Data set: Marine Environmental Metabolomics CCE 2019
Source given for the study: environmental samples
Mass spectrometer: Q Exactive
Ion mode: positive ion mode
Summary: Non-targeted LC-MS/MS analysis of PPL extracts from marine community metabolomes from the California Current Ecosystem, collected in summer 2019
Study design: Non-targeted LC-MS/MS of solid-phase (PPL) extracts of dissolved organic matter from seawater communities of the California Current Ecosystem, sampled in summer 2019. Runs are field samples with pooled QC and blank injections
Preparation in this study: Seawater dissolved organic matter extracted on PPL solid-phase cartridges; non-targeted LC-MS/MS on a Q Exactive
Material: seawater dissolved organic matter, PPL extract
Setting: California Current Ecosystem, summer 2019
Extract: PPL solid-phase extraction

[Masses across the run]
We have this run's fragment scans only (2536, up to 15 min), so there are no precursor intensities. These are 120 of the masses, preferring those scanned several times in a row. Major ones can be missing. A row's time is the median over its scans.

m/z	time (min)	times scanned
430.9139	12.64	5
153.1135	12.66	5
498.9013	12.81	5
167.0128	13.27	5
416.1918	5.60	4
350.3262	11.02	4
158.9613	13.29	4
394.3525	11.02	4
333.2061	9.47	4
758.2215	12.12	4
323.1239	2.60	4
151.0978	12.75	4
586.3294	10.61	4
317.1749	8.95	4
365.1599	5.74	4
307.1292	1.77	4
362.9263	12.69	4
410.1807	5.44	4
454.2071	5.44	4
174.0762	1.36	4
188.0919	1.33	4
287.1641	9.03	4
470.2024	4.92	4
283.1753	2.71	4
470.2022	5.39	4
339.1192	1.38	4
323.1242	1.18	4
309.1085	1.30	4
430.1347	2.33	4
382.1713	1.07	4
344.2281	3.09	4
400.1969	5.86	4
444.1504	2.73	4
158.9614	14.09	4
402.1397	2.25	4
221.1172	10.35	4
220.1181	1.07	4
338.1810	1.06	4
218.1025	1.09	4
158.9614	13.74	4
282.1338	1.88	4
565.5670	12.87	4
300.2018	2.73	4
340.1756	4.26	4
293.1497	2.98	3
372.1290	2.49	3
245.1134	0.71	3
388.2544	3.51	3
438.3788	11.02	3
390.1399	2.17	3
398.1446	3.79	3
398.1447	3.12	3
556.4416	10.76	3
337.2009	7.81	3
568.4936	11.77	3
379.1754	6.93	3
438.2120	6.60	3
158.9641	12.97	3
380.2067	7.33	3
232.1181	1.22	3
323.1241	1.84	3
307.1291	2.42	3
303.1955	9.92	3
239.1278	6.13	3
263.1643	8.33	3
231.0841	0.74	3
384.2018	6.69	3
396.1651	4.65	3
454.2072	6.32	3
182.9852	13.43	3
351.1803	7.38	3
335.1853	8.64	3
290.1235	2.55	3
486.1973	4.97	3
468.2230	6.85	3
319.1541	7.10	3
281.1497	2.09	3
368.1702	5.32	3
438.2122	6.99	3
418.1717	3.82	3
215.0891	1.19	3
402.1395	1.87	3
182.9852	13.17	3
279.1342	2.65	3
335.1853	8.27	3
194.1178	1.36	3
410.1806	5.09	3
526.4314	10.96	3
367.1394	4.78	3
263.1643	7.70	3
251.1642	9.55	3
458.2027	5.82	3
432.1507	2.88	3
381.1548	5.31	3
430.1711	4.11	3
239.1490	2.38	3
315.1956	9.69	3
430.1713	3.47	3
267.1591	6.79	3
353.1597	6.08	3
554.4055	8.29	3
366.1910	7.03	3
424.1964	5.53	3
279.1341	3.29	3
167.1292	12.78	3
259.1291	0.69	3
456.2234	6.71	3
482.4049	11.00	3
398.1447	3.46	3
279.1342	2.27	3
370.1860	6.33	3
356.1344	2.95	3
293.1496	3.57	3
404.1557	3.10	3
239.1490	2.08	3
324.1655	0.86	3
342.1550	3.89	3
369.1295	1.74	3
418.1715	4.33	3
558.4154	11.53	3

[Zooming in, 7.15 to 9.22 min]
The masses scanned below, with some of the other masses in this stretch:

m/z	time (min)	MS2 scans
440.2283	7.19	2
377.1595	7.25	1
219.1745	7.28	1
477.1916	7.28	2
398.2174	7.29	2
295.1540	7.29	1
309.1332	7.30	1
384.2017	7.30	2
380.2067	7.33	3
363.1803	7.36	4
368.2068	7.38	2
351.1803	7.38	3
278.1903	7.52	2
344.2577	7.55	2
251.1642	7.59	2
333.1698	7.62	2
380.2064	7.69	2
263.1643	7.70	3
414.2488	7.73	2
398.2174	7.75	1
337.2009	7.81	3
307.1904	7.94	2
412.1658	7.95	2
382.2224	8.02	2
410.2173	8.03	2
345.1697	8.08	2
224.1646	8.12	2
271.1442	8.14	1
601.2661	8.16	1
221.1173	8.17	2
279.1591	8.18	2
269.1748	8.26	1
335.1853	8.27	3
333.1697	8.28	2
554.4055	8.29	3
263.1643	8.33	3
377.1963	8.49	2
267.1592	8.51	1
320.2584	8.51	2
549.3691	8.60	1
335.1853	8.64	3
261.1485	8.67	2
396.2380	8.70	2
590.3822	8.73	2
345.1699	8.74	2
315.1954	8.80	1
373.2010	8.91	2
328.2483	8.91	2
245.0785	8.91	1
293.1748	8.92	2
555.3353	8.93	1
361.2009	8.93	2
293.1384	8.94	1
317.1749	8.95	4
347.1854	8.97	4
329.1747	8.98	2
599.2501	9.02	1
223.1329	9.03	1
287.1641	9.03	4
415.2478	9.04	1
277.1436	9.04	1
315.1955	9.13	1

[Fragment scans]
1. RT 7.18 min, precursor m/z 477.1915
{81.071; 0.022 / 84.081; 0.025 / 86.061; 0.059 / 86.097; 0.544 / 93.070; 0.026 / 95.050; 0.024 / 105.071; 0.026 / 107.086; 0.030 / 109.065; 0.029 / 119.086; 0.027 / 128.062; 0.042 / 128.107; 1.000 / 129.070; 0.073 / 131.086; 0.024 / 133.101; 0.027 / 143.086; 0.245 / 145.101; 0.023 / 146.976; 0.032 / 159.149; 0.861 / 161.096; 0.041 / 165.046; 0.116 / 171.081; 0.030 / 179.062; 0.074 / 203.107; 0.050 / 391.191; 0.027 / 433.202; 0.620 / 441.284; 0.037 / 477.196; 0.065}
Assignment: Losses from the precursor: CO2 to 433.202. By mass alone: 159.149 C8H19N2O+, 143.086 C11H11+, 129.070 C10H9+, 128.107 C7H14NO+, 86.097 C5H12N+, 86.061 C4H8NO+. Commonly read as 86.097 (leucine or isoleucine immonium), though other structures fit. Tentative formulas, best first: C21H29N6O5S+ 0.09.

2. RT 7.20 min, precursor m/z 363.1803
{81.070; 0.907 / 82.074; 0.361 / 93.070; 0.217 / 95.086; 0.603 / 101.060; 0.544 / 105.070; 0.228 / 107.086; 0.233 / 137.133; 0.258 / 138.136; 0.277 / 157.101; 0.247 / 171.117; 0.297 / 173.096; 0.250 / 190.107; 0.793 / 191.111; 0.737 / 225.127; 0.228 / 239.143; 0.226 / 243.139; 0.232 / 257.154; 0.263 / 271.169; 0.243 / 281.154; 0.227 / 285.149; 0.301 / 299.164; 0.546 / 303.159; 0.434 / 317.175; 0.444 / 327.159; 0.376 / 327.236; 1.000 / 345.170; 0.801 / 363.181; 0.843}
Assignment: Likely formula C20H26O6 ([M+H]+, ion C20H27O6+).
Peak formulas, by exact mass: 81.070 C6H9+ | 93.070 C7H9+ | 95.086 C7H11+ | 101.060 C5H9O2+ | 105.070 C8H9+ | 107.086 C8H11+ | 137.133 C10H17+ | 157.101 C12H13+ | 171.117 C13H15+ loss of C7H12O6 | 173.096 C12H13O+ loss of C8H14O5 | 239.143 C17H19O+ loss of C3H8O5 | 243.139 C16H19O2+ loss of C4H8O4 | 257.154 C17H21O2+ loss of C3H6O4 | 271.169 C18H23O2+ loss of C2H4O4 | 281.154 C19H21O2+ | 285.149 C18H21O3+ loss of C2H6O3 | 299.164 C19H23O3+ loss of CH2O2 + H2O | 303.159 C18H23O4+ loss of C2H4O2 | 317.175 C19H25O4+ loss of CH2O2 | 345.170 C20H25O5+ loss of H2O | 363.181 C20H27O6+ precursor

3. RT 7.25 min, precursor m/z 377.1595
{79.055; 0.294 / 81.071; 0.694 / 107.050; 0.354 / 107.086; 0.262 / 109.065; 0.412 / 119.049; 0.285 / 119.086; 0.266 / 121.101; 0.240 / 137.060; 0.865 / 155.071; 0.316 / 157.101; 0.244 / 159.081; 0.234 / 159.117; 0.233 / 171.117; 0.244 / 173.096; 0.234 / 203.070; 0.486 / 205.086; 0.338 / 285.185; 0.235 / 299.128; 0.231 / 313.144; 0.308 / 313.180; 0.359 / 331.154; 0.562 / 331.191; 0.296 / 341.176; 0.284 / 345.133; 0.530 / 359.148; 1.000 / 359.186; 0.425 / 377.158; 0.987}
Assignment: Losses from the precursor: CH2O2 to 331.154, CH2O2 + H2O to 313.144. By mass alone: 159.117 C12H15+, 157.101 C12H13+, 155.071 C8H11O3+, 121.101 C9H13+, 119.086 C9H11+, 109.065 C7H9O+, 107.086 C8H11+, 107.050 C7H7O+, 81.071 C6H9+, 79.055 C6H7+.

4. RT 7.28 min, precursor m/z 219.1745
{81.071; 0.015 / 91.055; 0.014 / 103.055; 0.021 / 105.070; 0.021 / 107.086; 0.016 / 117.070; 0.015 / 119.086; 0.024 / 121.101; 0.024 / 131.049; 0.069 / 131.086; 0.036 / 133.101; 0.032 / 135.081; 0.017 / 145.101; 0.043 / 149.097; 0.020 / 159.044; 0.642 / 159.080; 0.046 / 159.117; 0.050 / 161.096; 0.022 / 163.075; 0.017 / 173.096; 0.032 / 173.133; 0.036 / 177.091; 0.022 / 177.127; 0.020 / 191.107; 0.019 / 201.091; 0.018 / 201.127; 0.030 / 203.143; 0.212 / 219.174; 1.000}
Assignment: Ion formula C15H23O+; adduct and structure open.

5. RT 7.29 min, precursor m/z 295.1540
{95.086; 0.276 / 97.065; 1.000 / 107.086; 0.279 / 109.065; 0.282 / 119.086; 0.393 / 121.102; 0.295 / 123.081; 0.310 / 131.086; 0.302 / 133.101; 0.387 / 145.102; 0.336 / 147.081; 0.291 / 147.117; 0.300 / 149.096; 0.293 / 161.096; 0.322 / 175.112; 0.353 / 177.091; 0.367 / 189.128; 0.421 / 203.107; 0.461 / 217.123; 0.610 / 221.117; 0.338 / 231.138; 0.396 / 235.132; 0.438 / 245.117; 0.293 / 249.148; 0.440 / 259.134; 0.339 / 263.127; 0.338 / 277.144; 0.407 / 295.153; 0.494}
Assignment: Likely formula C16H22O5 ([M+H]+, ion C16H23O5+).
Peak formulas, by exact mass: 95.086 C7H11+ | 97.065 C6H9O+ loss of C10H14O4 | 107.086 C8H11+ loss of C8H12O5 | 109.065 C7H9O+ loss of C9H14O4 | 119.086 C9H11+ loss of C7H12O5 | 121.102 C9H13+ loss of C7H10O5 | 123.081 C8H11O+ loss of C8H12O4 | 131.086 C10H11+ loss of C6H12O5 | 147.081 C10H11O+ loss of C6H12O4 | 147.117 C11H15+ loss of C5H8O5 | 149.096 C10H13O+ loss of C6H10O4 | 161.096 C11H13O+ loss of C5H10O4 | 175.112 C12H15O+ loss of C4H8O4 | 177.091 C11H13O2+ loss of C5H10O3 | 189.128 C13H17O+ loss of C3H6O4 | 203.107 C13H15O2+ loss of C3H8O3 | 217.123 C14H17O2+ loss of C2H6O3 | 231.138 C15H19O2+ loss of CH2O2 + H2O | 245.117 C15H17O3+ | 249.148 C15H21O3+ loss of CH2O2 | 259.134 C16H19O3+ loss of 2 H2O | 277.144 C16H21O4+ loss of H2O | 295.153 C16H23O5+ precursor

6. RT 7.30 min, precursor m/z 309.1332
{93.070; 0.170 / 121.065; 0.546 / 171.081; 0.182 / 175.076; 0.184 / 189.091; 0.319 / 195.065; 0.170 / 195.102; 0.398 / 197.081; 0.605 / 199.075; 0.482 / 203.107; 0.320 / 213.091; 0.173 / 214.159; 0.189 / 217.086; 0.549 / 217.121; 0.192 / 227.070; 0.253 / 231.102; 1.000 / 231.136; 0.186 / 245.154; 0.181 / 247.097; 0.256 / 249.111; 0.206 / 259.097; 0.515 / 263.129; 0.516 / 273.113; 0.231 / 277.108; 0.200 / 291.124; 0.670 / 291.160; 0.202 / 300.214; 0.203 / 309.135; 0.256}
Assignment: Likely formula C16H20O6 ([M+H]+, ion C16H21O6+). Class: Prenol lipids.
Peak formulas, by exact mass: 93.070 C7H9+ | 121.065 C8H9O+ loss of C8H12O5 | 171.081 C12H11O+ loss of C4H10O5 | 175.076 C11H11O2+ loss of C5H10O4 | 189.091 C12H13O2+ loss of C4H8O4 | 195.065 C10H11O4+ loss of C6H10O2 | 195.102 C11H15O3+ loss of C5H6O3 | 197.081 C10H13O4+ loss of C6H8O2 | 199.075 C13H11O2+ | 203.107 C13H15O2+ loss of C3H6O4 | 213.091 C14H13O2+ | 217.086 C13H13O3+ loss of C3H8O3 | 227.070 C14H11O3+ | 231.102 C14H15O3+ loss of C2H6O3 | 247.097 C14H15O4+ loss of C2H6O2 | 259.097 C15H15O4+ | 263.129 C15H19O4+ loss of CH2O2 | 273.113 C16H17O4+ loss of 2 H2O | 277.108 C15H17O5+ loss of CH4O | 291.124 C16H19O5+ loss of H2O | 309.135 C16H21O6+ precursor

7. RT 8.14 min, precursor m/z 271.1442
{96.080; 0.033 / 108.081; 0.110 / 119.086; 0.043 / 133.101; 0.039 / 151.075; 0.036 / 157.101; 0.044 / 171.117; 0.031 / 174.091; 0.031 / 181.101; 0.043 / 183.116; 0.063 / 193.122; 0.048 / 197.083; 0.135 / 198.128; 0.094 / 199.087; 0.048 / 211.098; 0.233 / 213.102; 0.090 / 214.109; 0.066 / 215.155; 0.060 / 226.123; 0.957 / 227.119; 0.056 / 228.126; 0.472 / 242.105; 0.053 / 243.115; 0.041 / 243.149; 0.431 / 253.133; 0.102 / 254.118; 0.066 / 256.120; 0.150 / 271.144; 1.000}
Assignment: Ion formula C16H19N2O2+; adduct and structure open.
Peak formulas, by exact mass: 108.081 C7H10N+ loss of C9H9NO2 | 119.086 C9H11+ loss of C7H8N2O2 | 157.101 C12H13+ loss of C4H6N2O2 | 193.122 C12H17O2+ loss of C4H2N2 | 197.083 C13H11NO+• | 198.128 C14H16N+ loss of C2H3NO2 | 199.087 C12H11N2O+ loss of C4H8O | 213.102 C13H13N2O+ loss of C3H6O | 215.155 C14H19N2+ loss of C2O2 | 226.123 C15H16NO+ loss of CH3NO | 227.119 C14H15N2O+ loss of C2H4O | 228.126 C14H16N2O+• | 243.149 C15H19N2O+ loss of CO | 254.118 C16H16NO2+ loss of NH3 | 256.120 C15H16N2O2+• | 271.144 C16H19N2O2+ precursor

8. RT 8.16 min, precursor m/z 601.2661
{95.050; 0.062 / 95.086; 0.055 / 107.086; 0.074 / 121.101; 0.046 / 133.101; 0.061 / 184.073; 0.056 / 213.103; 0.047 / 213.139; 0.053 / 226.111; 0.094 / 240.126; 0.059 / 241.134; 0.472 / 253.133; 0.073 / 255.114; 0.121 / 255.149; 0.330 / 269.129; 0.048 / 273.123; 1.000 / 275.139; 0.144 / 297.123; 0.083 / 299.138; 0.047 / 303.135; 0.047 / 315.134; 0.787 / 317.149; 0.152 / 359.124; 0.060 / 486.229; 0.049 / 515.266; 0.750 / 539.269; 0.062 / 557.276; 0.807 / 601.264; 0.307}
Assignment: Likely formula C33H36N4O7 ([M+H]+, ion C33H37N4O7+). Class: Tetrapyrroles and derivatives.
Peak formulas, by exact mass: 95.050 C6H7O+ | 95.086 C7H11+ | 107.086 C8H11+ | 121.101 C9H13+ | 213.103 C13H13N2O+ | 213.139 C14H17N2+ | 241.134 C15H17N2O+ | 255.114 C15H15N2O2+ | 255.149 C16H19N2O+ | 269.129 C16H17N2O2+ | 273.123 C15H17N2O3+ | 275.139 C15H19N2O3+ | 303.135 C16H19N2O4+ | 359.124 C18H19N2O6+ | 486.229 C30H32NO5+ loss of C3H5N3O2 | 515.266 C30H35N4O4+ loss of C3H2O3 | 601.264 C33H37N4O7+ precursor

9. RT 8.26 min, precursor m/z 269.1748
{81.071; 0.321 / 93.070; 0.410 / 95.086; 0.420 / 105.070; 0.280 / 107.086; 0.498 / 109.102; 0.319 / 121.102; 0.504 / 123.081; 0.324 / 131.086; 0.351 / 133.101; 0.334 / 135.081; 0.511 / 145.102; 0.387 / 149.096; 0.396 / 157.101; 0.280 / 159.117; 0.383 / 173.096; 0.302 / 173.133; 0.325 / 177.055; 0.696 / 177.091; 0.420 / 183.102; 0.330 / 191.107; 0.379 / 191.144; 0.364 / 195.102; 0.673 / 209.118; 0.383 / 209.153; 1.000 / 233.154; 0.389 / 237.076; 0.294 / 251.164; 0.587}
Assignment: Likely formula C15H24O4 ([M+H]+, ion C15H25O4+).
Peak formulas, by exact mass: 81.071 C6H9+ loss of C9H16O4 | 93.070 C7H9+ loss of C8H16O4 | 95.086 C7H11+ loss of C8H14O4 | 105.070 C8H9+ loss of C7H16O4 | 107.086 C8H11+ loss of C7H14O4 | 109.102 C8H13+ loss of C7H12O4 | 121.102 C9H13+ loss of C6H12O4 | 123.081 C8H11O+ loss of C7H14O3 | 131.086 C10H11+ | 135.081 C9H11O+ loss of C6H14O3 | 149.096 C10H13O+ loss of C5H12O3 | 157.101 C12H13+ | 159.117 C12H15+ | 173.096 C12H13O+ | 173.133 C13H17+ | 183.102 C10H15O3+ loss of C5H10O | 191.107 C12H15O2+ | 191.144 C13H19O+ loss of C2H6O3 | 195.102 C11H15O3+ loss of C4H10O | 209.118 C12H17O3+ loss of C3H8O | 233.154 C15H21O2+ loss of 2 H2O | 251.164 C15H23O3+ loss of H2O

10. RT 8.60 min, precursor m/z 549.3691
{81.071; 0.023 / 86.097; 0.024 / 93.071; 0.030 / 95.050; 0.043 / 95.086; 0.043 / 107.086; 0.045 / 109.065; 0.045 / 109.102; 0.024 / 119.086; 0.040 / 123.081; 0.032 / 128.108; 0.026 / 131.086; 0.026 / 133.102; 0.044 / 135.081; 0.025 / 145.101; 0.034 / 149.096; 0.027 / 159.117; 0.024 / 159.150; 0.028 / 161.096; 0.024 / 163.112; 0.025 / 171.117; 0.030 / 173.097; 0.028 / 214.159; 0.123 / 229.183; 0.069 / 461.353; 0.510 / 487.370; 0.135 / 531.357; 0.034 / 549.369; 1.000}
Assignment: Precursor ion composition C34H49N2O4+; no structure assigned.
Peak formulas, by exact mass: 81.071 C6H9+ | 86.097 C5H12N+ | 93.071 C7H9+ | 95.050 C6H7O+ | 95.086 C7H11+ | 107.086 C8H11+ | 109.065 C7H9O+ | 109.102 C8H13+ | 119.086 C9H11+ | 123.081 C8H11O+ | 128.108 C7H14NO+ | 131.086 C10H11+ | 135.081 C9H11O+ | 149.096 C10H13O+ | 159.117 C12H15+ | 159.150 C8H19N2O+ | 161.096 C11H13O+ | 163.112 C11H15O+ | 171.117 C13H15+ | 173.097 C12H13O+ | 229.183 C16H23N+• | 461.353 C31H45N2O+ loss of C3H4O3 | 487.370 C33H47N2O+ loss of CH2O3 | 549.369 C34H49N2O4+ precursor

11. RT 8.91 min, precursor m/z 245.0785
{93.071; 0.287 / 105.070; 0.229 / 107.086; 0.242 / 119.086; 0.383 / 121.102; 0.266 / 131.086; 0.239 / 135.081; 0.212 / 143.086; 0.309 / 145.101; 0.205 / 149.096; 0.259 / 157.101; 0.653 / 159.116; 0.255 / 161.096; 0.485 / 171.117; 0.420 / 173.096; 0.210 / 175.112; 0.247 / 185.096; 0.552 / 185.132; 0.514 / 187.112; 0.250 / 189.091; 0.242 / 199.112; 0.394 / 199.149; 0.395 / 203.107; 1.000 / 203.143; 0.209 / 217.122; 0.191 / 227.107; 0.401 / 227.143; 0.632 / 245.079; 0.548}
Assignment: Tentative composition C12H14NaO4+.
Peak formulas, by exact mass: 93.071 C7H9+ loss of C5H5NaO4 | 105.070 C8H9+ loss of C4H5NaO4 | 107.086 C8H11+ loss of C4H3NaO4 | 119.086 C9H11+ loss of C3H3NaO4 | 121.102 C9H13+ loss of C3HNaO4 | 131.086 C10H11+ loss of C2H3NaO4 | 135.081 C9H11O+ loss of C3H3NaO3 | 143.086 C11H11+ loss of CH3NaO4 | 149.096 C10H13O+ loss of C2HNaO3 | 161.096 C11H13O+ loss of CHNaO3 | 245.079 C12H14NaO4+ precursor

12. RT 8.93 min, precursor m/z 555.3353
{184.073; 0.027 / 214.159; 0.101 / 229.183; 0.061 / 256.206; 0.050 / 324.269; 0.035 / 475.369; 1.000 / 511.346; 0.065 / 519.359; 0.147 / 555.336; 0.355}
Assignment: Tentative formulas, best first: C33H48ClN2O3+ 0.10.

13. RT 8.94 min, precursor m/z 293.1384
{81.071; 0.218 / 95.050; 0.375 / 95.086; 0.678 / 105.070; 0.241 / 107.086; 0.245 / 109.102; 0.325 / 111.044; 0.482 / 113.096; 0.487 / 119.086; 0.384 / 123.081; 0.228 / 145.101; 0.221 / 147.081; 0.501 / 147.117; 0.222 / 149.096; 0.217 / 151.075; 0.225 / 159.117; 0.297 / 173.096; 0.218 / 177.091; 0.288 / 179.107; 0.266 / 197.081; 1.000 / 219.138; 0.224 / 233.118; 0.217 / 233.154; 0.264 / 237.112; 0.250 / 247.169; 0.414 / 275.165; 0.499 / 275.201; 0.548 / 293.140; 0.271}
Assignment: Tentative composition C16H21O5+.
Peak formulas, by exact mass: 81.071 C6H9+ | 95.050 C6H7O+ loss of C10H14O4 | 95.086 C7H11+ loss of C9H10O5 | 105.070 C8H9+ loss of C8H12O5 | 107.086 C8H11+ loss of C8H10O5 | 109.102 C8H13+ loss of C8H8O5 | 111.044 C6H7O2+ loss of C10H14O3 | 113.096 C7H13O+ loss of C9H8O4 | 119.086 C9H11+ loss of C7H10O5 | 123.081 C8H11O+ loss of C8H10O4 | 147.081 C10H11O+ loss of C6H10O4 | 147.117 C11H15+ loss of C5H6O5 | 149.096 C10H13O+ loss of C6H8O4 | 151.075 C9H11O2+ loss of C7H10O3 | 159.117 C12H15+ loss of C4H6O5 | 173.096 C12H13O+ loss of C4H8O4 | 177.091 C11H13O2+ loss of C5H8O3 | 179.107 C11H15O2+ loss of C5H6O3 | 197.081 C10H13O4+ loss of C6H8O | 233.118 C14H17O3+ loss of C2H4O2 | 237.112 C13H17O4+ loss of C3H4O | 293.140 C16H21O5+ precursor

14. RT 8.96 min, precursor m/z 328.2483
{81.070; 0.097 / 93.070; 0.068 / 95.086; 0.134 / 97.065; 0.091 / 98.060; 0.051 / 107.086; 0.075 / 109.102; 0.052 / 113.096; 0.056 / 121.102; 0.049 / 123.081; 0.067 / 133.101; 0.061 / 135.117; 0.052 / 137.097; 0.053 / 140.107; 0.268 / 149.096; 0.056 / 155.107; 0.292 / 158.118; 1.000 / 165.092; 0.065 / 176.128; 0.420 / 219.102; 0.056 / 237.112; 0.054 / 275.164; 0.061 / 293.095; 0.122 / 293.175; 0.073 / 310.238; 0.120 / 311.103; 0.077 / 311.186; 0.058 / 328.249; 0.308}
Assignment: [M+H]+ of C18H33NO4; probably CC(C)CC1NC(=O)CCCCCCCC(C)OC(=O)CC1O or a near isomer.
Peak formulas, by exact mass: 81.070 C6H9+ | 93.070 C7H9+ | 95.086 C7H11+ | 97.065 C6H9O+ | 98.060 C5H8NO+ | 107.086 C8H11+ | 109.102 C8H13+ | 113.096 C7H13O+ | 121.102 C9H13+ | 123.081 C8H11O+ | 135.117 C10H15+ loss of C8H19NO4 | 137.097 C9H13O+ loss of C9H21NO3 | 140.107 C8H14NO+ loss of C10H20O3 | 149.096 C10H13O+ | 155.107 C9H15O2+ loss of C9H19NO2 | 158.118 C8H16NO2+ loss of C10H18O2 | 165.092 C10H13O2+ | 176.128 C8H18NO3+ loss of C10H16O | 310.238 C18H32NO3+ loss of H2O | 328.249 C18H34NO4+ precursor

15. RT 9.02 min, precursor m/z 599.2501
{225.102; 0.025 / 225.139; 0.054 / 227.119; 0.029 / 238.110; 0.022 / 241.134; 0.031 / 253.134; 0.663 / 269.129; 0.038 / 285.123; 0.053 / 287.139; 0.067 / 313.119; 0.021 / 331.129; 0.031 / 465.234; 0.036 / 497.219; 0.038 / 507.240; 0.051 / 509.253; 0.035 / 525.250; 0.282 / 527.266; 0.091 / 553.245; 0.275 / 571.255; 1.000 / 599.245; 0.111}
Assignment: Ion formula C33H35N4O7+; adduct and structure open.
Peak formulas, by exact mass: 225.139 C15H17N2+ | 253.134 C16H17N2O+ | 287.139 C16H19N2O3+ | 525.250 C31H33N4O4+ loss of C2H2O3 | 527.266 C31H35N4O4+ loss of C2O3 | 553.245 C32H33N4O5+ loss of CH2O2 | 571.255 C32H35N4O6+ loss of CO | 599.245 C33H35N4O7+ precursor

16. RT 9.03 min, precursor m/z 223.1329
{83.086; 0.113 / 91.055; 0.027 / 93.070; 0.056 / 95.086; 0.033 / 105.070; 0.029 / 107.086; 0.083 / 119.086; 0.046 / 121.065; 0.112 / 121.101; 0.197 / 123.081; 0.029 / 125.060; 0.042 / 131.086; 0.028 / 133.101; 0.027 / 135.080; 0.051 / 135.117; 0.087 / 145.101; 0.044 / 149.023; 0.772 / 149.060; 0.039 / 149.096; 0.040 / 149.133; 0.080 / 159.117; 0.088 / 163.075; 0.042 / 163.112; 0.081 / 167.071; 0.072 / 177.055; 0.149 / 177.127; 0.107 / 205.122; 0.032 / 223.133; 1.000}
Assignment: Likely formula C13H18O3 ([M+H]+, ion C13H19O3+).
Peak formulas, by exact mass: 83.086 C6H11+ loss of C7H8O3 | 93.070 C7H9+ loss of C6H10O3 | 95.086 C7H11+ loss of C6H8O3 | 107.086 C8H11+ loss of C5H8O3 | 119.086 C9H11+ loss of C4H8O3 | 121.065 C8H9O+ loss of C5H10O2 | 121.101 C9H13+ loss of C4H6O3 | 125.060 C7H9O2+ loss of C6H10O | 135.080 C9H11O+ loss of C4H8O2 | 135.117 C10H15+ loss of C3H4O3 | 149.060 C9H9O2+ loss of C4H10O | 149.096 C10H13O+ loss of C3H6O2 | 149.133 C11H17+ loss of C2H2O3 | 159.117 C12H15+ loss of CH2O2 + H2O | 163.075 C10H11O2+ loss of C3H8O | 163.112 C11H15O+ loss of C2H4O2 | 167.071 C9H11O3+ loss of C4H8 | 177.127 C12H17O+ loss of CH2O2 | 223.133 C13H19O3+ precursor

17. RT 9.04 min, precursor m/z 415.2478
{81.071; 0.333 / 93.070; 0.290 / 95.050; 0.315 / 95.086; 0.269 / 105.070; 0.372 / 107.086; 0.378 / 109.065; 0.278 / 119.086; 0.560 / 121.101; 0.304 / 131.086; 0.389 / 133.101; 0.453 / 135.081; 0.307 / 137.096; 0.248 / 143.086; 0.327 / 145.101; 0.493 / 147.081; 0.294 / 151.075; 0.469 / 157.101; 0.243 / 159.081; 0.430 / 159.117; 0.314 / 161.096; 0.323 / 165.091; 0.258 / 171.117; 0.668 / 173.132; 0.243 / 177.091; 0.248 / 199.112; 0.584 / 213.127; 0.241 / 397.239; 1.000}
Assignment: Likely formula C25H34O5 ([M+H]+, ion C25H35O5+).
Peak formulas, by exact mass: 81.071 C6H9+ | 93.070 C7H9+ | 95.050 C6H7O+ | 95.086 C7H11+ | 105.070 C8H9+ | 107.086 C8H11+ | 109.065 C7H9O+ | 119.086 C9H11+ | 121.101 C9H13+ | 131.086 C10H11+ | 135.081 C9H11O+ | 137.096 C9H13O+ | 143.086 C11H11+ | 147.081 C10H11O+ | 151.075 C9H11O2+ | 157.101 C12H13+ | 159.081 C11H11O+ | 159.117 C12H15+ | 161.096 C11H13O+ | 165.091 C10H13O2+ | 171.117 C13H15+ | 173.132 C13H17+ | 177.091 C11H13O2+ | 199.112 C14H15O+ | 213.127 C15H17O+ | 397.239 C25H33O4+ loss of H2O

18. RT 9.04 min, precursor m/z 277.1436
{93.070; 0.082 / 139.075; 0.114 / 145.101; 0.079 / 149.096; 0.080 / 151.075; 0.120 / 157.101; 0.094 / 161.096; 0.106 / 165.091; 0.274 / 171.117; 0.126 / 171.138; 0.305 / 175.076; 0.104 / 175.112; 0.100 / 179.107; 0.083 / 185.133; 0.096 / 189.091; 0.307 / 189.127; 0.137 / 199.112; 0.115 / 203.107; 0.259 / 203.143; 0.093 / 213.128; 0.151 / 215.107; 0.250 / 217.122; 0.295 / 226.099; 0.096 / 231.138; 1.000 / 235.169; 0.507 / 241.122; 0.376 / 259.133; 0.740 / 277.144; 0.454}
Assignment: Likely formula C16H20O4 ([M+H]+, ion C16H21O4+).
Possible structures (probability): CC1=C(C)C(=O)C(CCC2(C)CCC(=O)O2)=C(C)C1=O as [M+H]+ 0.21 | CC(=CCC1=C(C)C(=O)C(C)=C(C)C1=O)CCC(=O)O as [M+H]+ 0.16 | Tocopheronic acid, CC1=C(C)C(=O)C(CCC(C)(O)CCC(=O)O)=C(C)C1=O as [M+H-H2O]+ 0.07 | other 0.56
Peak formulas, by exact mass: 93.070 C7H9+ loss of C9H12O4 | 139.075 C8H11O2+ loss of C8H10O2 | 149.096 C10H13O+ loss of C6H8O3 | 151.075 C9H11O2+ loss of C7H10O2 | 157.101 C12H13+ loss of C4H8O4 | 161.096 C11H13O+ loss of C5H8O3 | 165.091 C10H13O2+ loss of C6H8O2 | 171.117 C13H15+ loss of C3H6O4 | 175.076 C11H11O2+ loss of C5H10O2 | 175.112 C12H15O+ loss of C4H6O3 | 179.107 C11H15O2+ loss of C5H6O2 | 185.133 C14H17+ loss of C2H4O4 | 189.091 C12H13O2+ loss of C4H8O2 | 189.127 C13H17O+ loss of C3H4O3 | 199.112 C14H15O+ loss of C2H6O3 | 203.107 C13H15O2+ loss of C3H6O2 | 203.143 C14H19O+ loss of C2H2O3 | 213.128 C15H17O+ loss of CH2O2 + H2O | 215.107 C14H15O2+ loss of C2H6O2 | 217.122 C14H17O2+ loss of C2H4O2 | 231.138 C15H19O2+ loss of CH2O2 | 241.122 C16H17O2+ loss of 2 H2O | 259.133 C16H19O3+ loss of H2O | 277.144 C16H21O4+ precursor

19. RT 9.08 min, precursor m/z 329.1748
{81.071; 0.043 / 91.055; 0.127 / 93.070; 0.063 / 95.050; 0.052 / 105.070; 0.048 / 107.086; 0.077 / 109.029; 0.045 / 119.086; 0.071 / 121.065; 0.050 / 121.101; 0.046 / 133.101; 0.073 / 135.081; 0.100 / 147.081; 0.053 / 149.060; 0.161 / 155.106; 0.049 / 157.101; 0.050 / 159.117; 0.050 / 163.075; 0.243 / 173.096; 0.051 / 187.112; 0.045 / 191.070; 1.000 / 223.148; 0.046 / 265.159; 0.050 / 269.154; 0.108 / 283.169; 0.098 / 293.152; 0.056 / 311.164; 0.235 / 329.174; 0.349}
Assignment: Ion formula C20H25O4+; adduct and structure open.
Peak formulas, by exact mass: 81.071 C6H9+ | 91.055 C7H7+ | 93.070 C7H9+ | 95.050 C6H7O+ | 105.070 C8H9+ | 107.086 C8H11+ | 109.029 C6H5O2+ | 119.086 C9H11+ | 121.065 C8H9O+ | 121.101 C9H13+ | 135.081 C9H11O+ loss of C11H14O3 | 147.081 C10H11O+ loss of C10H14O3 | 149.060 C9H9O2+ loss of C11H16O2 | 155.106 C9H15O2+ loss of C11H10O2 | 157.101 C12H13+ loss of C8H12O4 | 159.117 C12H15+ loss of C8H10O4 | 163.075 C10H11O2+ loss of C10H14O2 | 173.096 C12H13O+ loss of C8H12O3 | 187.112 C13H15O+ loss of C7H10O3 | 191.070 C11H11O3+ loss of C9H14O | 265.159 C19H21O+ loss of CH2O2 + H2O | 269.154 C18H21O2+ loss of C2H4O2 | 283.169 C19H23O2+ loss of CH2O2 | 311.164 C20H23O3+ loss of H2O | 329.174 C20H25O4+ precursor

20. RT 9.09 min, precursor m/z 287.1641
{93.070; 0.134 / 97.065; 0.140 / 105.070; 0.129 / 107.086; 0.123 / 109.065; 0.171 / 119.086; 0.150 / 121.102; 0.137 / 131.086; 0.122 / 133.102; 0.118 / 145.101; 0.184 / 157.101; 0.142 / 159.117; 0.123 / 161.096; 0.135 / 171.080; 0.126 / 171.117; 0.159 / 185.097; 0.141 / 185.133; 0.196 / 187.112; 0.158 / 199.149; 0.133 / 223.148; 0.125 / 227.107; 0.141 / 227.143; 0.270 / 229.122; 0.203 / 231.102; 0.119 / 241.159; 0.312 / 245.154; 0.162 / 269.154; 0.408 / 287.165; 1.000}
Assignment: Ion formula C18H23O3+; adduct and structure open.
Peak formulas, by exact mass: 93.070 C7H9+ loss of C11H14O3 | 97.065 C6H9O+ loss of C12H14O2 | 105.070 C8H9+ loss of C10H14O3 | 107.086 C8H11+ loss of C10H12O3 | 109.065 C7H9O+ loss of C11H14O2 | 119.086 C9H11+ loss of C9H12O3 | 121.102 C9H13+ loss of C9H10O3 | 131.086 C10H11+ loss of C8H12O3 | 157.101 C12H13+ loss of C6H10O3 | 159.117 C12H15+ loss of C6H8O3 | 161.096 C11H13O+ loss of C7H10O2 | 171.080 C12H11O+ loss of C6H12O2 | 171.117 C13H15+ loss of C5H8O3 | 185.097 C13H13O+ loss of C5H10O2 | 185.133 C14H17+ loss of C4H6O3 | 187.112 C13H15O+ loss of C5H8O2 | 199.149 C15H19+ loss of C3H4O3 | 223.148 C17H19+ loss of CH2O2 + H2O | 227.107 C15H15O2+ loss of C3H8O | 227.143 C16H19O+ loss of C2H4O2 | 229.122 C15H17O2+ loss of C3H6O | 231.102 C14H15O3+ loss of C4H8 | 241.159 C17H21O+ loss of CH2O2 | 245.154 C16H21O2+ loss of C2H2O | 269.154 C18H21O2+ loss of H2O | 287.165 C18H23O3+ precursor

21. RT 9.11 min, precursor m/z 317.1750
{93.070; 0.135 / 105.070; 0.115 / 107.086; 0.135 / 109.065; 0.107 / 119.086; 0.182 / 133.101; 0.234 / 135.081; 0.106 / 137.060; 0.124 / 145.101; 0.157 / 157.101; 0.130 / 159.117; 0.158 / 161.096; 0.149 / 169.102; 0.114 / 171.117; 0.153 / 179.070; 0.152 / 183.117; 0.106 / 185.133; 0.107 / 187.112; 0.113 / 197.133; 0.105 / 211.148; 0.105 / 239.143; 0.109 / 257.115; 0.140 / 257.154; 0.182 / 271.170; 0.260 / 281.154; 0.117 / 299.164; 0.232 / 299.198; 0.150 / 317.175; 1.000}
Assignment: Ion formula C19H25O4+; adduct and structure open.
Peak formulas, by exact mass: 93.070 C7H9+ | 105.070 C8H9+ | 107.086 C8H11+ | 109.065 C7H9O+ | 119.086 C9H11+ loss of C10H14O4 | 135.081 C9H11O+ loss of C10H14O3 | 137.060 C8H9O2+ loss of C11H16O2 | 157.101 C12H13+ loss of C7H12O4 | 159.117 C12H15+ loss of C7H10O4 | 161.096 C11H13O+ loss of C8H12O3 | 169.102 C13H13+ loss of C6H12O4 | 171.117 C13H15+ loss of C6H10O4 | 179.070 C10H11O3+ loss of C9H14O | 183.117 C14H15+ loss of C5H10O4 | 185.133 C14H17+ loss of C5H8O4 | 187.112 C13H15O+ loss of C6H10O3 | 197.133 C15H17+ loss of C4H8O4 | 211.148 C16H19+ loss of C3H6O4 | 239.143 C17H19O+ loss of C2H6O3 | 257.154 C17H21O2+ loss of C2H4O2 | 271.170 C18H23O2+ loss of CH2O2 | 281.154 C19H21O2+ loss of 2 H2O | 299.164 C19H23O3+ loss of H2O | 317.175 C19H25O4+ precursor

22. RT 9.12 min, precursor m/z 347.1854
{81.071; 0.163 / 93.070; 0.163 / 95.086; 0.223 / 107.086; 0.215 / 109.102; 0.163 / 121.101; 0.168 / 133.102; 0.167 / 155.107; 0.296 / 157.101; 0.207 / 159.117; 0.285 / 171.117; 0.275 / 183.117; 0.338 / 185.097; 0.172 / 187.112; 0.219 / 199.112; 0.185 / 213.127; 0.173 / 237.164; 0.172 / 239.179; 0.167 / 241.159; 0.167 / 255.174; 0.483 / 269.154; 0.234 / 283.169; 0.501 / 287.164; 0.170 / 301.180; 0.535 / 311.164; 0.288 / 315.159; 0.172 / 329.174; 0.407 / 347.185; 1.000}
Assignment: Ion formula C20H27O5+; adduct and structure open.
Peak formulas, by exact mass: 81.071 C6H9+ | 93.070 C7H9+ | 95.086 C7H11+ | 107.086 C8H11+ | 109.102 C8H13+ | 121.101 C9H13+ | 155.107 C9H15O2+ loss of C11H12O3 | 157.101 C12H13+ loss of C8H14O5 | 159.117 C12H15+ loss of C8H12O5 | 171.117 C13H15+ loss of C7H12O5 | 183.117 C14H15+ loss of C6H12O5 | 185.097 C13H13O+ loss of C7H14O4 | 187.112 C13H15O+ loss of C7H12O4 | 199.112 C14H15O+ loss of C6H12O4 | 213.127 C15H17O+ loss of C5H10O4 | 237.164 C18H21+ loss of C2H6O5 | 239.179 C18H23+ loss of C2H4O5 | 241.159 C17H21O+ loss of C3H6O4 | 255.174 C18H23O+ loss of C2H4O4 | 269.154 C18H21O2+ loss of C2H6O3 | 283.169 C19H23O2+ loss of CH2O2 + H2O | 287.164 C18H23O3+ loss of C2H4O2 | 301.180 C19H25O3+ loss of CH2O2 | 311.164 C20H23O3+ loss of 2 H2O | 315.159 C19H23O4+ loss of CH4O | 347.185 C20H27O5+ precursor

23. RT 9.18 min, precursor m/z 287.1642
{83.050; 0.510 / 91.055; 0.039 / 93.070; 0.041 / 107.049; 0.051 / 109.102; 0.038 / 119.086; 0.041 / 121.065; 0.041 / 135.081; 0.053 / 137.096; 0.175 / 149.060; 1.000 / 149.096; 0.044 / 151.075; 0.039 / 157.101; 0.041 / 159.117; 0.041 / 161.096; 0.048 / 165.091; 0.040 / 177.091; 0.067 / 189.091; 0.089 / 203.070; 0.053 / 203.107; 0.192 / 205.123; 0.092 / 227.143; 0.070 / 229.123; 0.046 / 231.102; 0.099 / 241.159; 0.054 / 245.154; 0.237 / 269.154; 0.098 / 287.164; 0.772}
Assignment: Ion formula C18H23O3+; adduct and structure open.
Peak formulas, by exact mass: 83.050 C5H7O+ | 93.070 C7H9+ loss of C11H14O3 | 107.049 C7H7O+ loss of C11H16O2 | 119.086 C9H11+ loss of C9H12O3 | 121.065 C8H9O+ loss of C10H14O2 | 135.081 C9H11O+ loss of C9H12O2 | 137.096 C9H13O+ loss of C9H10O2 | 149.060 C9H9O2+ loss of C9H14O | 149.096 C10H13O+ loss of C8H10O2 | 157.101 C12H13+ loss of C6H10O3 | 159.117 C12H15+ loss of C6H8O3 | 161.096 C11H13O+ loss of C7H10O2 | 165.091 C10H13O2+ loss of C8H10O | 177.091 C11H13O2+ loss of C7H10O | 189.091 C12H13O2+ loss of C6H10O | 203.070 C12H11O3+ loss of C6H12 | 203.107 C13H15O2+ loss of C5H8O | 205.123 C13H17O2+ loss of C5H6O | 227.143 C16H19O+ loss of C2H4O2 | 229.123 C15H17O2+ loss of C3H6O | 231.102 C14H15O3+ loss of C4H8 | 241.159 C17H21O+ loss of CH2O2 | 245.154 C16H21O2+ loss of C2H2O | 269.154 C18H21O2+ loss of H2O | 287.164 C18H23O3+ precursor

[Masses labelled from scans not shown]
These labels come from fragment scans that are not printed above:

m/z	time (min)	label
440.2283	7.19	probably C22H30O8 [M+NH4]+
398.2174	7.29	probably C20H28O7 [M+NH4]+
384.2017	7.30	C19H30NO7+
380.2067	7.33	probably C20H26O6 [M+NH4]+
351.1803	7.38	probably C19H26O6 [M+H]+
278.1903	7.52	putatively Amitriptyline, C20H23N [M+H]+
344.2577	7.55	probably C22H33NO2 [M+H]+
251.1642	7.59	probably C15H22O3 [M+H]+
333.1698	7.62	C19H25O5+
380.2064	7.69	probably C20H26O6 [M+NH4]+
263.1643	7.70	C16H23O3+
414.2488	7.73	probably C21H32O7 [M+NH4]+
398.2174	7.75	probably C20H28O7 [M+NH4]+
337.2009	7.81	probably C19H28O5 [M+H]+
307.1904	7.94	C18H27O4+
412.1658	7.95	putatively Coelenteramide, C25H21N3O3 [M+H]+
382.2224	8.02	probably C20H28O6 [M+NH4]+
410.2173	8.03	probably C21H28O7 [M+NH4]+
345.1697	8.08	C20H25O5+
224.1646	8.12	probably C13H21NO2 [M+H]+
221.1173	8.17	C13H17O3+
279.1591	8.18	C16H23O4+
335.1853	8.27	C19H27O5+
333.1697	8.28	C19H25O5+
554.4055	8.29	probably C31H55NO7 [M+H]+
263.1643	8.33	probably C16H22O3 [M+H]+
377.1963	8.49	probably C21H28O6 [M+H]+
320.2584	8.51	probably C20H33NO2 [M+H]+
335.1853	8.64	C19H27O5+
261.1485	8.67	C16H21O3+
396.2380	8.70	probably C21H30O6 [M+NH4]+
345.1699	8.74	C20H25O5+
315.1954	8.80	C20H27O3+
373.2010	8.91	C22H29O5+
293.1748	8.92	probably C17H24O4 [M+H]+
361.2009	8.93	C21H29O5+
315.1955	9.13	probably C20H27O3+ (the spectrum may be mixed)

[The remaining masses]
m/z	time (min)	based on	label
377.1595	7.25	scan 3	unassigned
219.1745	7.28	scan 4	probably C15H23O+
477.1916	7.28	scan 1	unassigned
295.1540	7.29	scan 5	probably C16H22O5 [M+H]+
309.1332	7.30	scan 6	probably C16H20O6 [M+H]+
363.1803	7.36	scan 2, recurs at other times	probably C20H26O6 [M+H]+ (perhaps background, or a peak's tail)
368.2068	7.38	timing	probably [M+NH4]+ of the molecule that gives 351.1803 (C19H26O6)
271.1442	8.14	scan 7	C16H19N2O2+
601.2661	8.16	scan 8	probably C33H36N4O7 [M+H]+
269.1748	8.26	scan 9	probably C15H24O4 [M+H]+
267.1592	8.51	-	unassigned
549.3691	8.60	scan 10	C34H49N2O4+
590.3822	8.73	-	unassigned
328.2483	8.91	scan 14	likely CC(C)CC1NC(=O)CCCCCCCC(C)OC(=O)CC1O or an isomer, C18H33NO4 [M+H]+
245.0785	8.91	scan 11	tentatively C12H14NaO4+
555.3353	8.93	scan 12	unassigned
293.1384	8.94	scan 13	tentatively C16H21O5+
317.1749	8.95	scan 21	C19H25O4+
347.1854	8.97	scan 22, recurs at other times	C20H27O5+ (perhaps background, or a peak's tail)
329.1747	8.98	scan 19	C20H25O4+
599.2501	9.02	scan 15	C33H35N4O7+
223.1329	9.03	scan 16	probably C13H18O3 [M+H]+
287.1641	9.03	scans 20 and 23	C18H23O3+
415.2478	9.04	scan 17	probably C25H34O5 [M+H]+
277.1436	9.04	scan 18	probably C16H20O4 [M+H]+

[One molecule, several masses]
- At 7.38 min, 2 masses probably come from one molecule, C19H26O6: 351.1803 [M+H]+ and 368.2068 [M+NH4]+.